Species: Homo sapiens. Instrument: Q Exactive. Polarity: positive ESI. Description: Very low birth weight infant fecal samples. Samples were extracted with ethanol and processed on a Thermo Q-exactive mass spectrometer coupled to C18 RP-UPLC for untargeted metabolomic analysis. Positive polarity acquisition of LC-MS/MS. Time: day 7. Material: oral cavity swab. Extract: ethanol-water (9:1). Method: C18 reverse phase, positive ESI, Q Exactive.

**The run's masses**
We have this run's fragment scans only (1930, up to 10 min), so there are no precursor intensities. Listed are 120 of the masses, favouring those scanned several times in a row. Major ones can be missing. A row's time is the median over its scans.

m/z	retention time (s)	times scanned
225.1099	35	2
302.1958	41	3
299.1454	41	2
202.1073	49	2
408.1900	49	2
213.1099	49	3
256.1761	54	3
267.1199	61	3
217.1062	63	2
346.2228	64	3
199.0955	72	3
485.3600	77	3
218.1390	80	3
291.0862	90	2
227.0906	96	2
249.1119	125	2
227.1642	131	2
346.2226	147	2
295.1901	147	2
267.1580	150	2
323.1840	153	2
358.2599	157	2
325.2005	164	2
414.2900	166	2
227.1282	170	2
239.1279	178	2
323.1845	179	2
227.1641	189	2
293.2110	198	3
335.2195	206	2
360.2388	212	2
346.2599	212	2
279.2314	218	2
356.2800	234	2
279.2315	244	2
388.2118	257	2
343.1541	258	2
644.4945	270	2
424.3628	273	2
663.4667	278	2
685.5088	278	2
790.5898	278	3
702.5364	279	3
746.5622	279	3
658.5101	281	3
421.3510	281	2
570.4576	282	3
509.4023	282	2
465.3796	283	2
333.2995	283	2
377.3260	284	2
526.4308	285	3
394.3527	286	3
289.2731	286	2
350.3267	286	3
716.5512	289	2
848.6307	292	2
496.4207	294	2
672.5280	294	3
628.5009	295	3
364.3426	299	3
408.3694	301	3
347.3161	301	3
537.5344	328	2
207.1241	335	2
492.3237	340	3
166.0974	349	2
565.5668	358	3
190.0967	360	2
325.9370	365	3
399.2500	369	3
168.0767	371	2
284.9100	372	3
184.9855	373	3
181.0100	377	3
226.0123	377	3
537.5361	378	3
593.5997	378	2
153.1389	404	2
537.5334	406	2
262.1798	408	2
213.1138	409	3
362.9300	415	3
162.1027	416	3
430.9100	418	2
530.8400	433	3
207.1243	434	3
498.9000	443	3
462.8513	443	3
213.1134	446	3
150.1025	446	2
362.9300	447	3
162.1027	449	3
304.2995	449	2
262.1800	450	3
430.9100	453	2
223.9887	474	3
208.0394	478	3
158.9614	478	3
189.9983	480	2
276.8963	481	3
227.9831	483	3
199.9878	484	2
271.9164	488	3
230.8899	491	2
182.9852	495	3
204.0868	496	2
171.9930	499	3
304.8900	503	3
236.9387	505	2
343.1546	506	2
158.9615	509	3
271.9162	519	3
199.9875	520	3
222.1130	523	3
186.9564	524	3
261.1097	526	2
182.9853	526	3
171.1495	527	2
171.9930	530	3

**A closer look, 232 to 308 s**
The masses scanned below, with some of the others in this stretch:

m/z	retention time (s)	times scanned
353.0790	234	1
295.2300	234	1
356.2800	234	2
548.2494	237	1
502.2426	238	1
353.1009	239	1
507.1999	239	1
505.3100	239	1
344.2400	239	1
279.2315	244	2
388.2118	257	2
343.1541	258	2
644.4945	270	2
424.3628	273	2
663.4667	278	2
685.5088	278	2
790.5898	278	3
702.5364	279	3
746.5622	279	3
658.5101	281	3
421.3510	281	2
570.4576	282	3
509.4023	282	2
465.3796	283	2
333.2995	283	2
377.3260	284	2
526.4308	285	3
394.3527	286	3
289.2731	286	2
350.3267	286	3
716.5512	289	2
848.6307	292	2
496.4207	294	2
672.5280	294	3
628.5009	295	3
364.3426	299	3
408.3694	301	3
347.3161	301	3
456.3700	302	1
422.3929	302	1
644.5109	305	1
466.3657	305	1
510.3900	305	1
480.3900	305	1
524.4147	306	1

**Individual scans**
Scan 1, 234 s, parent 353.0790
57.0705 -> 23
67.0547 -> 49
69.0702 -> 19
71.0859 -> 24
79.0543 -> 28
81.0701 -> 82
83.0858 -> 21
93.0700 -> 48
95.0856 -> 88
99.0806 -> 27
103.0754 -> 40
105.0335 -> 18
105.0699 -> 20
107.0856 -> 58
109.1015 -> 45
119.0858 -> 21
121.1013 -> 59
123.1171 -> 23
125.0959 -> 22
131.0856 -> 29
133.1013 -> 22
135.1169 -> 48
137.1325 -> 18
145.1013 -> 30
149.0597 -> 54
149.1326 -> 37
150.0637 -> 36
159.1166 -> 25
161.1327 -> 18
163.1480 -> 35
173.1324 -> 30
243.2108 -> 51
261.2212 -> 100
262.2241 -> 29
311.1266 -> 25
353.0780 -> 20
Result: Low-mass fragments fit 173.1324 C13H17+, 161.1327 C12H17+, 159.1166 C12H15+, 149.1326 C11H17+, 145.1013 C11H13+, 137.1325 C10H17+, 135.1169 C10H15+, 133.1013 C10H13+, 131.0856 C10H11+, 123.1171 C9H15+, 121.1013 C9H13+, 119.0858 C9H11+, 109.1015 C8H13+, 107.0856 C8H11+, 105.0699 C8H9+, 95.0856 C7H11+, 93.0700 C7H9+, 83.0858 C6H11+, 81.0701 C6H9+, 79.0543 C6H7+, 71.0859 C5H11+, 69.0702 C5H9+, 67.0547 C5H7+, 57.0705 C4H9+.

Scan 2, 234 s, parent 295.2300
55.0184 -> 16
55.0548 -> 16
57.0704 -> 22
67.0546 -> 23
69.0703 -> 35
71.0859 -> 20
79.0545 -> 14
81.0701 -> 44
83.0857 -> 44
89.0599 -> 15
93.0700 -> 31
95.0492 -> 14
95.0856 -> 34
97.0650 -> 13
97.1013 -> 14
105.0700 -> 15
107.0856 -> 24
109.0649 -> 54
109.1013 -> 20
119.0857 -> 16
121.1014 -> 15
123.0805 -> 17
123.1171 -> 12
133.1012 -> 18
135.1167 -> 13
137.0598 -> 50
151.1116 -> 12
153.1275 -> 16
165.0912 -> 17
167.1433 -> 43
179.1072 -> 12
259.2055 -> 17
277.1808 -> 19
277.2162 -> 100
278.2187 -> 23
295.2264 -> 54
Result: Low-mass fragments fit 95.0856 C7H11+, 93.0700 C7H9+, 89.0599 C4H9O2+, 83.0857 C6H11+, 81.0701 C6H9+, 79.0545 C6H7+, 71.0859 C5H11+, 69.0703 C5H9+, 67.0546 C5H7+, 57.0704 C4H9+, 55.0548 C4H7+, 55.0184 C3H3O+.

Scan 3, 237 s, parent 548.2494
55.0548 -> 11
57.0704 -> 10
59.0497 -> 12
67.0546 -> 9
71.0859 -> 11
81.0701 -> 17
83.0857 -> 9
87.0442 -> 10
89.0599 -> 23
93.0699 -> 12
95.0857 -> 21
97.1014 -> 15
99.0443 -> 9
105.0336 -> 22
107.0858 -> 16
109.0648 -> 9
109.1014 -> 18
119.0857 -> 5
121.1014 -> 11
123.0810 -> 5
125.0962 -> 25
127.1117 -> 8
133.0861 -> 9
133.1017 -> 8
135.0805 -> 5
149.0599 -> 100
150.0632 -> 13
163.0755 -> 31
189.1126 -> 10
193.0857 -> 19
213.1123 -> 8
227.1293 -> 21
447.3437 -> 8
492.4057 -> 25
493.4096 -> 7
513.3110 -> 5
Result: Tentative composition C28H38NO10+. Estimated probability 0.57.
Peak assignments: 55.0548: C4H7+; 57.0704: C4H9+; 59.0497: C3H7O+; 67.0546: C5H7+; 71.0859: C5H11+; 81.0701: C6H9+; 83.0857: C6H11+; 87.0442: C4H7O2+; 89.0599: C4H9O2+; 93.0699: C7H9+; 95.0857: C7H11+; 97.1014: C7H13+; 99.0443: C5H7O2+; 105.0336: C7H5O+; 107.0858: C8H11+; 109.0648: C7H9O+; 109.1014: C8H13+; 119.0857: C9H11+; 121.1014: C9H13+; 123.0810: C8H11O+; 125.0962: C8H13O+; 127.1117: C8H15O+; 133.0861: C6H13O3+; 133.1017: C10H13+; 135.0805: C9H11O+; 149.0599: C9H9O2+; 163.0755: C10H11O2+; 189.1126: C9H17O4+; 193.0857: C11H13O3+; 213.1123: C11H17O4+; 227.1293: C12H19O4+

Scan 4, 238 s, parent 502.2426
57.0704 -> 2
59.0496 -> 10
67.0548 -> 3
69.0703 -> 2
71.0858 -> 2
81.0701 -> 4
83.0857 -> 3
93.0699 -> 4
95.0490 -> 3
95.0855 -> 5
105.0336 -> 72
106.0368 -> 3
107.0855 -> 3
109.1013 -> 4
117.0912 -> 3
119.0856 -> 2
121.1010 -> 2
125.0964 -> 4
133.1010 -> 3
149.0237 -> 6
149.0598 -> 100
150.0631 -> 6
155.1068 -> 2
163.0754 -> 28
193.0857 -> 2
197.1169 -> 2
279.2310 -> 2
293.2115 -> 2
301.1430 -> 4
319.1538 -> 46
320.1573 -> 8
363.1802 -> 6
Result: Candidate ion formulas, none certain: C27H36NO8+, score 0.42. Low-mass fragments fit 59.0496 C3H7O+.

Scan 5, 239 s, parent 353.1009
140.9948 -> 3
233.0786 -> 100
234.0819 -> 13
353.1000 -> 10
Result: Tentative composition C18H18NaO6+. Estimated probability 0.65.
Peak assignments: 233.0786: C11H14NaO4+; 353.1000: C18H18NaO6+ precursor

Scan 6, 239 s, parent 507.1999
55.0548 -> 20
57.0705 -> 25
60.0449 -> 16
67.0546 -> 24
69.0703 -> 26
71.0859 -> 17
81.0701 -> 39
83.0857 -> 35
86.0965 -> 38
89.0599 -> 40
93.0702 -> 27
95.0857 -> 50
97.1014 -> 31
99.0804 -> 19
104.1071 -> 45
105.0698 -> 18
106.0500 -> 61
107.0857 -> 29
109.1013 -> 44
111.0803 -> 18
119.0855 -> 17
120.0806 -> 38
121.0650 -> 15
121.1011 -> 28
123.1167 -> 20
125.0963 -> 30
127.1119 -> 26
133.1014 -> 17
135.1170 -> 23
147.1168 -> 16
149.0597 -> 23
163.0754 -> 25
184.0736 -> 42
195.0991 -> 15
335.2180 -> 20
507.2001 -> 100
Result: Low-mass fragments fit 147.1168 C11H15+, 135.1170 C10H15+, 133.1014 C10H13+, 123.1167 C9H15+, 121.1011 C9H13+, 120.0806 C8H10N+, 119.0855 C9H11+, 109.1013 C8H13+, 107.0857 C8H11+, 106.0500 C3H8NO3+, 105.0698 C8H9+, 104.1071 C5H14NO+, 97.1014 C7H13+, 95.0857 C7H11+, 93.0702 C7H9+, 89.0599 C4H9O2+, 86.0965 C5H12N+, 83.0857 C6H11+, 81.0701 C6H9+, 71.0859 C5H11+, 69.0703 C5H9+, 67.0546 C5H7+, 60.0449 C2H6NO+, 57.0705 C4H9+, 55.0548 C4H7+.

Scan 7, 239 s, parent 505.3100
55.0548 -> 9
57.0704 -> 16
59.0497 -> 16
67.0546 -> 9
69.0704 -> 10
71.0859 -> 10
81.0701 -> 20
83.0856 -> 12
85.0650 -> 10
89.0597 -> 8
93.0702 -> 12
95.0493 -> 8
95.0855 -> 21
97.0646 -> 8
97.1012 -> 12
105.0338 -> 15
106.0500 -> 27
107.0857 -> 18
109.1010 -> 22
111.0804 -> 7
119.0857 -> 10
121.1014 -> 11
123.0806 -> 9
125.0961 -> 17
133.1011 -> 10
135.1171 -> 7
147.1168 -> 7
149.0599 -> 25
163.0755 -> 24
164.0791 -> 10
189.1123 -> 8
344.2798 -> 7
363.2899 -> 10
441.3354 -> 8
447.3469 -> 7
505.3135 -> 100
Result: Candidate ion formulas, none certain: C28H45N2O4S+, score 0.28. Low-mass fragments fit 147.1168 C11H15+, 135.1171 C10H15+, 133.1011 C10H13+, 121.1014 C9H13+, 119.0857 C9H11+, 109.1010 C8H13+, 107.0857 C8H11+, 106.0500 C3H8NO3+, 97.1012 C7H13+, 95.0855 C7H11+, 93.0702 C7H9+, 89.0597 C4H9O2+, 83.0856 C6H11+, 81.0701 C6H9+, 71.0859 C5H11+, 69.0704 C5H9+, 67.0546 C5H7+, 59.0497 C3H7O+, 57.0704 C4H9+, 55.0548 C4H7+.

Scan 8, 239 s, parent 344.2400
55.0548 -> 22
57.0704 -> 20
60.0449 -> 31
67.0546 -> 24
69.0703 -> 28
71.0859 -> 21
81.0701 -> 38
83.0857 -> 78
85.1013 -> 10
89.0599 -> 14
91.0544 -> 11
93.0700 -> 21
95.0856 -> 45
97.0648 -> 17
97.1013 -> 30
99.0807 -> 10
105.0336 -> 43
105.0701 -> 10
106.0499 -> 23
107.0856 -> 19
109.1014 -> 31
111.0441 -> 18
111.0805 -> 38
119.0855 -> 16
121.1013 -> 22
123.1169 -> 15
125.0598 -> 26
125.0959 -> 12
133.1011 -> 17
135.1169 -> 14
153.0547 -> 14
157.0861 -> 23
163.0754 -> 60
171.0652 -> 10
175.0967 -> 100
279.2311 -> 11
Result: Low-mass fragments fit 135.1169 C10H15+, 133.1011 C10H13+, 123.1169 C9H15+, 121.1013 C9H13+, 119.0855 C9H11+, 109.1014 C8H13+, 107.0856 C8H11+, 106.0499 C3H8NO3+, 105.0701 C8H9+, 97.1013 C7H13+, 95.0856 C7H11+, 93.0700 C7H9+, 91.0544 C7H7+, 89.0599 C4H9O2+, 85.1013 C6H13+, 83.0857 C6H11+, 81.0701 C6H9+, 71.0859 C5H11+, 69.0703 C5H9+, 67.0546 C5H7+, 60.0449 C2H6NO+, 57.0704 C4H9+, 55.0548 C4H7+.

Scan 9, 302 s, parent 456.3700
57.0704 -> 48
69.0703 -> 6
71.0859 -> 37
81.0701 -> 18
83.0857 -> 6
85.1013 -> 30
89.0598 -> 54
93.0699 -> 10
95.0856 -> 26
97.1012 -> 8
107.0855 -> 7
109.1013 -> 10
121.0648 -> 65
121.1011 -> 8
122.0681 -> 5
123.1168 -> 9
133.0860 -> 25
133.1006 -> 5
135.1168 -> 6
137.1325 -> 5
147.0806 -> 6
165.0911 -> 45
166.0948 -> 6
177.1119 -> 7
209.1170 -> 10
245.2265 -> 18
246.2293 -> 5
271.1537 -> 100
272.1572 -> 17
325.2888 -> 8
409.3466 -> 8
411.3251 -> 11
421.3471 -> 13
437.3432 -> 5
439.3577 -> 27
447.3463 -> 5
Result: Low-mass fragments fit 137.1325 C10H17+, 135.1168 C10H15+, 123.1168 C9H15+, 121.1011 C9H13+, 109.1013 C8H13+, 107.0855 C8H11+, 97.1012 C7H13+, 95.0856 C7H11+, 93.0699 C7H9+, 89.0598 C4H9O2+, 85.1013 C6H13+, 83.0857 C6H11+, 81.0701 C6H9+, 71.0859 C5H11+, 69.0703 C5H9+, 57.0704 C4H9+.

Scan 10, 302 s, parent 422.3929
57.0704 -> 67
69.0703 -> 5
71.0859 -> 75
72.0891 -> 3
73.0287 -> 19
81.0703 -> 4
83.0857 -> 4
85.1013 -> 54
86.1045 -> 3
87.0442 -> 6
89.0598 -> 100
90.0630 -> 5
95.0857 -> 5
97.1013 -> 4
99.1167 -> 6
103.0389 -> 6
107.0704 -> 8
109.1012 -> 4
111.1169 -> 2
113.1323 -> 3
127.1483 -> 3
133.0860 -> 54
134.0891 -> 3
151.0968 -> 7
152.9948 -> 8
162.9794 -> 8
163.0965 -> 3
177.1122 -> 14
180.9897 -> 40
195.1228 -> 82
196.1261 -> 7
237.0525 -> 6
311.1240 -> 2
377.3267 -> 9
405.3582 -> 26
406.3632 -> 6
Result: Low-mass fragments fit 107.0704 C4H11O3+, 103.0389 C4H7O3+, 99.1167 C7H15+, 89.0598 C4H9O2+, 87.0442 C4H7O2+, 85.1013 C6H13+, 73.0287 C3H5O2+, 71.0859 C5H11+, 69.0703 C5H9+, 57.0704 C4H9+.

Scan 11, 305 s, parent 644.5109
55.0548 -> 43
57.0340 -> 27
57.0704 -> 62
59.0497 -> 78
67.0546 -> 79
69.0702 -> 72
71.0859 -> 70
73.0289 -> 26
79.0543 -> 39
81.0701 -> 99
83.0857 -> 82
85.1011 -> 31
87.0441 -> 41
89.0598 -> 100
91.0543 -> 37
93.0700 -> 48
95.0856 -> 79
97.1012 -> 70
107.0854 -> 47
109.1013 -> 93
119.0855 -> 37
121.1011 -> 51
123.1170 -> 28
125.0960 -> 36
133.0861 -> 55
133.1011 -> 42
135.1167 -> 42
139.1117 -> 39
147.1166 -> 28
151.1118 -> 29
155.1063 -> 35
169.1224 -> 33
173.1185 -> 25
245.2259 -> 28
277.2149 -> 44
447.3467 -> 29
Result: Candidate ion formulas, none certain: C36H70NO8+, score 0.57. Under C36H70NO8+: fragments: 277.2149 C18H29O2+, 245.2259 C18H29+, 169.1224 C10H17O2+, 155.1063 C9H15O2+, 151.1118 C10H15O+, 147.1166 C11H15+, 139.1117 C9H15O+, 135.1167 C10H15+, 133.1011 C10H13+, 125.0960 C8H13O+, 123.1170 C9H15+, 121.1011 C9H13+, 119.0855 C9H11+, 109.1013 C8H13+, 107.0854 C8H11+, 97.1012 C7H13+, 95.0856 C7H11+, 93.0700 C7H9+, 91.0543 C7H7+, 87.0441 C4H7O2+, 85.1011 C6H13+, 83.0857 C6H11+, 81.0701 C6H9+, 79.0543 C6H7+, 73.0289 C3H5O2+, 71.0859 C5H11+, 69.0702 C5H9+, 67.0546 C5H7+, 59.0497 C3H7O+, 57.0704 C4H9+, 57.0340 C3H5O+, 55.0548 C4H7+.

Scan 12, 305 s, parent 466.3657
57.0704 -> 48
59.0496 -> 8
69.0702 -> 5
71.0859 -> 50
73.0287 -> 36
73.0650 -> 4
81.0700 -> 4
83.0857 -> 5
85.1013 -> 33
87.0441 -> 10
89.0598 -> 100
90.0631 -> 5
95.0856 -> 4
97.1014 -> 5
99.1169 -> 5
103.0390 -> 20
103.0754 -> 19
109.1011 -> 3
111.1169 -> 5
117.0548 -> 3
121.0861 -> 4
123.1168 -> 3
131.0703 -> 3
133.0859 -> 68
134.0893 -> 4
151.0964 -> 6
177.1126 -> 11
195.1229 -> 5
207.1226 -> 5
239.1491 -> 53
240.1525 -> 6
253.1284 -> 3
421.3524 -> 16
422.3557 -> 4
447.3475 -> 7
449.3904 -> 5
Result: Low-mass fragments fit 103.0390 C4H7O3+, 97.1014 C7H13+, 89.0598 C4H9O2+, 87.0441 C4H7O2+, 85.1013 C6H13+, 73.0287 C3H5O2+, 71.0859 C5H11+, 59.0496 C3H7O+, 57.0704 C4H9+.

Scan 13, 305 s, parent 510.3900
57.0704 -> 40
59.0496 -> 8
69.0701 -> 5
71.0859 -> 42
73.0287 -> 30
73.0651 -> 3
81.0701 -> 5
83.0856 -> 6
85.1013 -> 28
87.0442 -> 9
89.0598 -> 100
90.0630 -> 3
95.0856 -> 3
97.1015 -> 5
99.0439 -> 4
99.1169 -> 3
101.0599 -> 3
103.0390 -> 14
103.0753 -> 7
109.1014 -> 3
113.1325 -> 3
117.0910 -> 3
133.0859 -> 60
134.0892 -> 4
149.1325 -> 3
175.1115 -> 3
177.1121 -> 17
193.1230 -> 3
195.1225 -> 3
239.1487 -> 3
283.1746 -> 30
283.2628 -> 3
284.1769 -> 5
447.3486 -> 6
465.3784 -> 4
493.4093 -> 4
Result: Candidate ion formulas, none certain: C26H57NO6P+, score 0.17. Low-mass fragments fit 103.0390 C4H7O3+, 89.0598 C4H9O2+, 87.0442 C4H7O2+, 85.1013 C6H13+, 83.0856 C6H11+, 73.0287 C3H5O2+, 71.0859 C5H11+, 69.0701 C5H9+, 59.0496 C3H7O+, 57.0704 C4H9+.

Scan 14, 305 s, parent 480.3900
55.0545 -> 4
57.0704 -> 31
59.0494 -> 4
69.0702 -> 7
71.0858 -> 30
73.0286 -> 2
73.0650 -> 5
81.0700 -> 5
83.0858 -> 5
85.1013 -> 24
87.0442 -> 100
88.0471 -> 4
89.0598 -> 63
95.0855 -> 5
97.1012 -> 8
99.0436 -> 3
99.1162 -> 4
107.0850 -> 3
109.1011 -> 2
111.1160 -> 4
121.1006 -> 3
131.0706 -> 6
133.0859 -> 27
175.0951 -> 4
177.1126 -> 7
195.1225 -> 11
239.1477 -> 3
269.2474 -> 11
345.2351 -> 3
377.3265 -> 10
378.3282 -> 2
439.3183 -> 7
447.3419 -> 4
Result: C25H54NO7+; most likely C25H50O7 as [M+NH4]+. No structure assigned. Estimated probability 0.80.
Ranked candidates for C25H50O7 [M+NH4]+: CCCCCCCCCCCCCOCCOCCOCCOCCOCCC(=O)OC, p=0.22; none of these, p=0.78
Peak assignments: 57.0704: C4H9+; 69.0702: C5H9+; 71.0858: C5H11+; 73.0650: C4H9O+; 81.0700: C6H9+; 83.0858: C6H11+; 85.1013: C6H13+; 87.0442: C4H7O2+; 95.0855: C7H11+; 97.1012: C7H13+; 111.1160: C8H15+; 131.0706: C6H11O3+; 195.1225: C8H19O5+; 377.3265: C21H45O5+

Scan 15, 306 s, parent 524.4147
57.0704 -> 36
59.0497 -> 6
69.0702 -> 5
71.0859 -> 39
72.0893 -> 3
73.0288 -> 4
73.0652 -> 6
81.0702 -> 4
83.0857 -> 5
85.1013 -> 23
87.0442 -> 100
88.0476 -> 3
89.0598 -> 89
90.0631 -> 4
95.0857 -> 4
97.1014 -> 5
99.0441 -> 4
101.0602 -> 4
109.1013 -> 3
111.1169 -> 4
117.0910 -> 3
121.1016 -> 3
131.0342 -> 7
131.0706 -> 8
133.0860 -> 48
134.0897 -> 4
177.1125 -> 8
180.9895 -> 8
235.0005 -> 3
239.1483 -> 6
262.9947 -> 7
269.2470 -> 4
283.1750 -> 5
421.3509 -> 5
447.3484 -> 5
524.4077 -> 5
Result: C27H58NO8+; most likely C27H54O8 as [M+NH4]+. No structure assigned. Estimated probability 0.77.
Ranked candidates for C27H54O8 [M+NH4]+: CCCCCCCCCCCCCOCCOCCOCCOCCOCCOCCC(=O)OC, p=0.47; none of these, p=0.53
Peak assignments: 57.0704: C4H9+; 59.0497: C3H7O+; 69.0702: C5H9+; 71.0859: C5H11+; 73.0652: C4H9O+; 83.0857: C6H11+; 85.1013: C6H13+; 87.0442: C4H7O2+; 97.1014: C7H13+; 101.0602: C5H9O2+; 131.0342: C5H7O4+; 131.0706: C6H11O3+; 239.1483: C10H23O6+; 283.1750: C12H27O7+; 421.3509: C23H49O6+

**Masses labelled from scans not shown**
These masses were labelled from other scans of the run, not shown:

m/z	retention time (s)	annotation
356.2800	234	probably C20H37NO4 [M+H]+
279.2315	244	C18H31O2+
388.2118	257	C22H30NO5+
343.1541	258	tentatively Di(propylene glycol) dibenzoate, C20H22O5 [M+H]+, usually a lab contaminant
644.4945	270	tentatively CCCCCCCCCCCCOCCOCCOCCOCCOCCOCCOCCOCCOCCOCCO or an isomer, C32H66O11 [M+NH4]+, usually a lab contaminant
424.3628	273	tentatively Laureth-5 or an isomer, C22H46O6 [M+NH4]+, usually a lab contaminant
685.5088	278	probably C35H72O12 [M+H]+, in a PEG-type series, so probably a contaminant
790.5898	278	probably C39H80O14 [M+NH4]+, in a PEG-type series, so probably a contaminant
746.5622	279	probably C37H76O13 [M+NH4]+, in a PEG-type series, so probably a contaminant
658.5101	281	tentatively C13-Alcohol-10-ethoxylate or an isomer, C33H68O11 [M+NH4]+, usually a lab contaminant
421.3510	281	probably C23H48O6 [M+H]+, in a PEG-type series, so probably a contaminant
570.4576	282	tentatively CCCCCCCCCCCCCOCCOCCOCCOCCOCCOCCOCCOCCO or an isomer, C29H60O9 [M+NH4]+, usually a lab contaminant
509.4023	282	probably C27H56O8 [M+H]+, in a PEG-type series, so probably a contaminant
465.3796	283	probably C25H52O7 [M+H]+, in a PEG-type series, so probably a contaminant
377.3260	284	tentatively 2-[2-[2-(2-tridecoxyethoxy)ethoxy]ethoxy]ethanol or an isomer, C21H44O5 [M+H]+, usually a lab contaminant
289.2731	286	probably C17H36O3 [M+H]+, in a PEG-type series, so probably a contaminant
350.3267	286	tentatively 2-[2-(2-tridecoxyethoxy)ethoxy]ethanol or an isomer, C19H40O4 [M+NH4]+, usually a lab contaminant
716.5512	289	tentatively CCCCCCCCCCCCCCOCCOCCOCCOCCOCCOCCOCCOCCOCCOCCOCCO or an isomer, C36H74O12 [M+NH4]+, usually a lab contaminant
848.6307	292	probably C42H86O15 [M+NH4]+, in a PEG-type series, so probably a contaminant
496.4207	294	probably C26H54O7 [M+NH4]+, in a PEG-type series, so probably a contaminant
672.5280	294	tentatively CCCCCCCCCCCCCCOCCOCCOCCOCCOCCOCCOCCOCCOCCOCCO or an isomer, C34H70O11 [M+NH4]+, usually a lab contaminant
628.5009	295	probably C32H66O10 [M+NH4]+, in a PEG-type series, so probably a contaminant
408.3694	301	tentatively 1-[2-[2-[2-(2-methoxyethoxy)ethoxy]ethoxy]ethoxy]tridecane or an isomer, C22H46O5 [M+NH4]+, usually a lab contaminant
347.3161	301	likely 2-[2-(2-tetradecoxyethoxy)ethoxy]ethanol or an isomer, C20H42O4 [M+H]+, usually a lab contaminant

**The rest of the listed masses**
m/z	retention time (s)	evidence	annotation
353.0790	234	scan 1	unassigned
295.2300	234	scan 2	unassigned
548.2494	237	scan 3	tentatively C28H38NO10+
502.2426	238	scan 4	unassigned
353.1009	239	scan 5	tentatively C18H18NaO6+
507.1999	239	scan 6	unassigned
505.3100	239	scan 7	unassigned
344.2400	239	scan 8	unassigned
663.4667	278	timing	probably [M+Na]+ of the molecule that gives 658.5101 (tentatively C13-Alcohol-10-ethoxylate or an isomer), usually a lab contaminant
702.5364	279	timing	probably [M+NH4]+ of the molecule that gives 685.5088 (C35H72O12), in a PEG-type series, so probably a contaminant
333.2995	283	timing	probably [M+H]+ of the molecule that gives 350.3267 (tentatively 2-[2-(2-tridecoxyethoxy)ethoxy]ethanol or an isomer), usually a lab contaminant
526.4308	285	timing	probably [M+NH4]+ of the molecule that gives 509.4023 (C27H56O8), in a PEG-type series, so probably a contaminant
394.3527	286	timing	probably [M+NH4]+ of the molecule that gives 377.3260 (C21H44O5), usually a lab contaminant
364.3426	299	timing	probably [M+NH4]+ of the molecule that gives 347.3161 (likely 2-[2-(2-tetradecoxyethoxy)ethoxy]ethanol or an isomer), usually a lab contaminant
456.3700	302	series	likely a PEG-type polymer or detergent, in a series with steps of C2H4O
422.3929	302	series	likely a PEG-type polymer or detergent, in a series with steps of C2H4O
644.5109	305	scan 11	unassigned
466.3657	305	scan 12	unassigned
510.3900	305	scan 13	unassigned
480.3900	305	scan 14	probably C25H50O7 [M+NH4]+
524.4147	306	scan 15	probably C27H54O8 [M+NH4]+

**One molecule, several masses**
- At 278 s, 2 masses probably come from one molecule, C35H72O12, in a PEG-type series, so probably a contaminant: 685.5088 [M+H]+ and 702.5364 [M+NH4]+.
- At 281 s, 2 masses probably come from one molecule, tentatively C13-Alcohol-10-ethoxylate or an isomer (C33H68O11), usually a lab contaminant: 658.5101 [M+NH4]+ and 663.4667 [M+Na]+.
- At 282 s, 2 masses probably come from one molecule, C27H56O8, in a PEG-type series, so probably a contaminant: 509.4023 [M+H]+ and 526.4308 [M+NH4]+.
- At 284 s, 2 masses probably come from one molecule, tentatively 2-[2-[2-(2-tridecoxyethoxy)ethoxy]ethoxy]ethanol or an isomer (C21H44O5), usually a lab contaminant: 377.3260 [M+H]+ and 394.3527 [M+NH4]+.
- At 286 s, 2 masses probably come from one molecule, tentatively 2-[2-(2-tridecoxyethoxy)ethoxy]ethanol or an isomer (C19H40O4), usually a lab contaminant: 350.3267 [M+NH4]+ and 333.2995 [M+H]+.
- At 301 s, 2 masses probably come from one molecule, likely 2-[2-(2-tetradecoxyethoxy)ethoxy]ethanol or an isomer (C20H42O4), usually a lab contaminant: 347.3161 [M+H]+ and 364.3426 [M+NH4]+.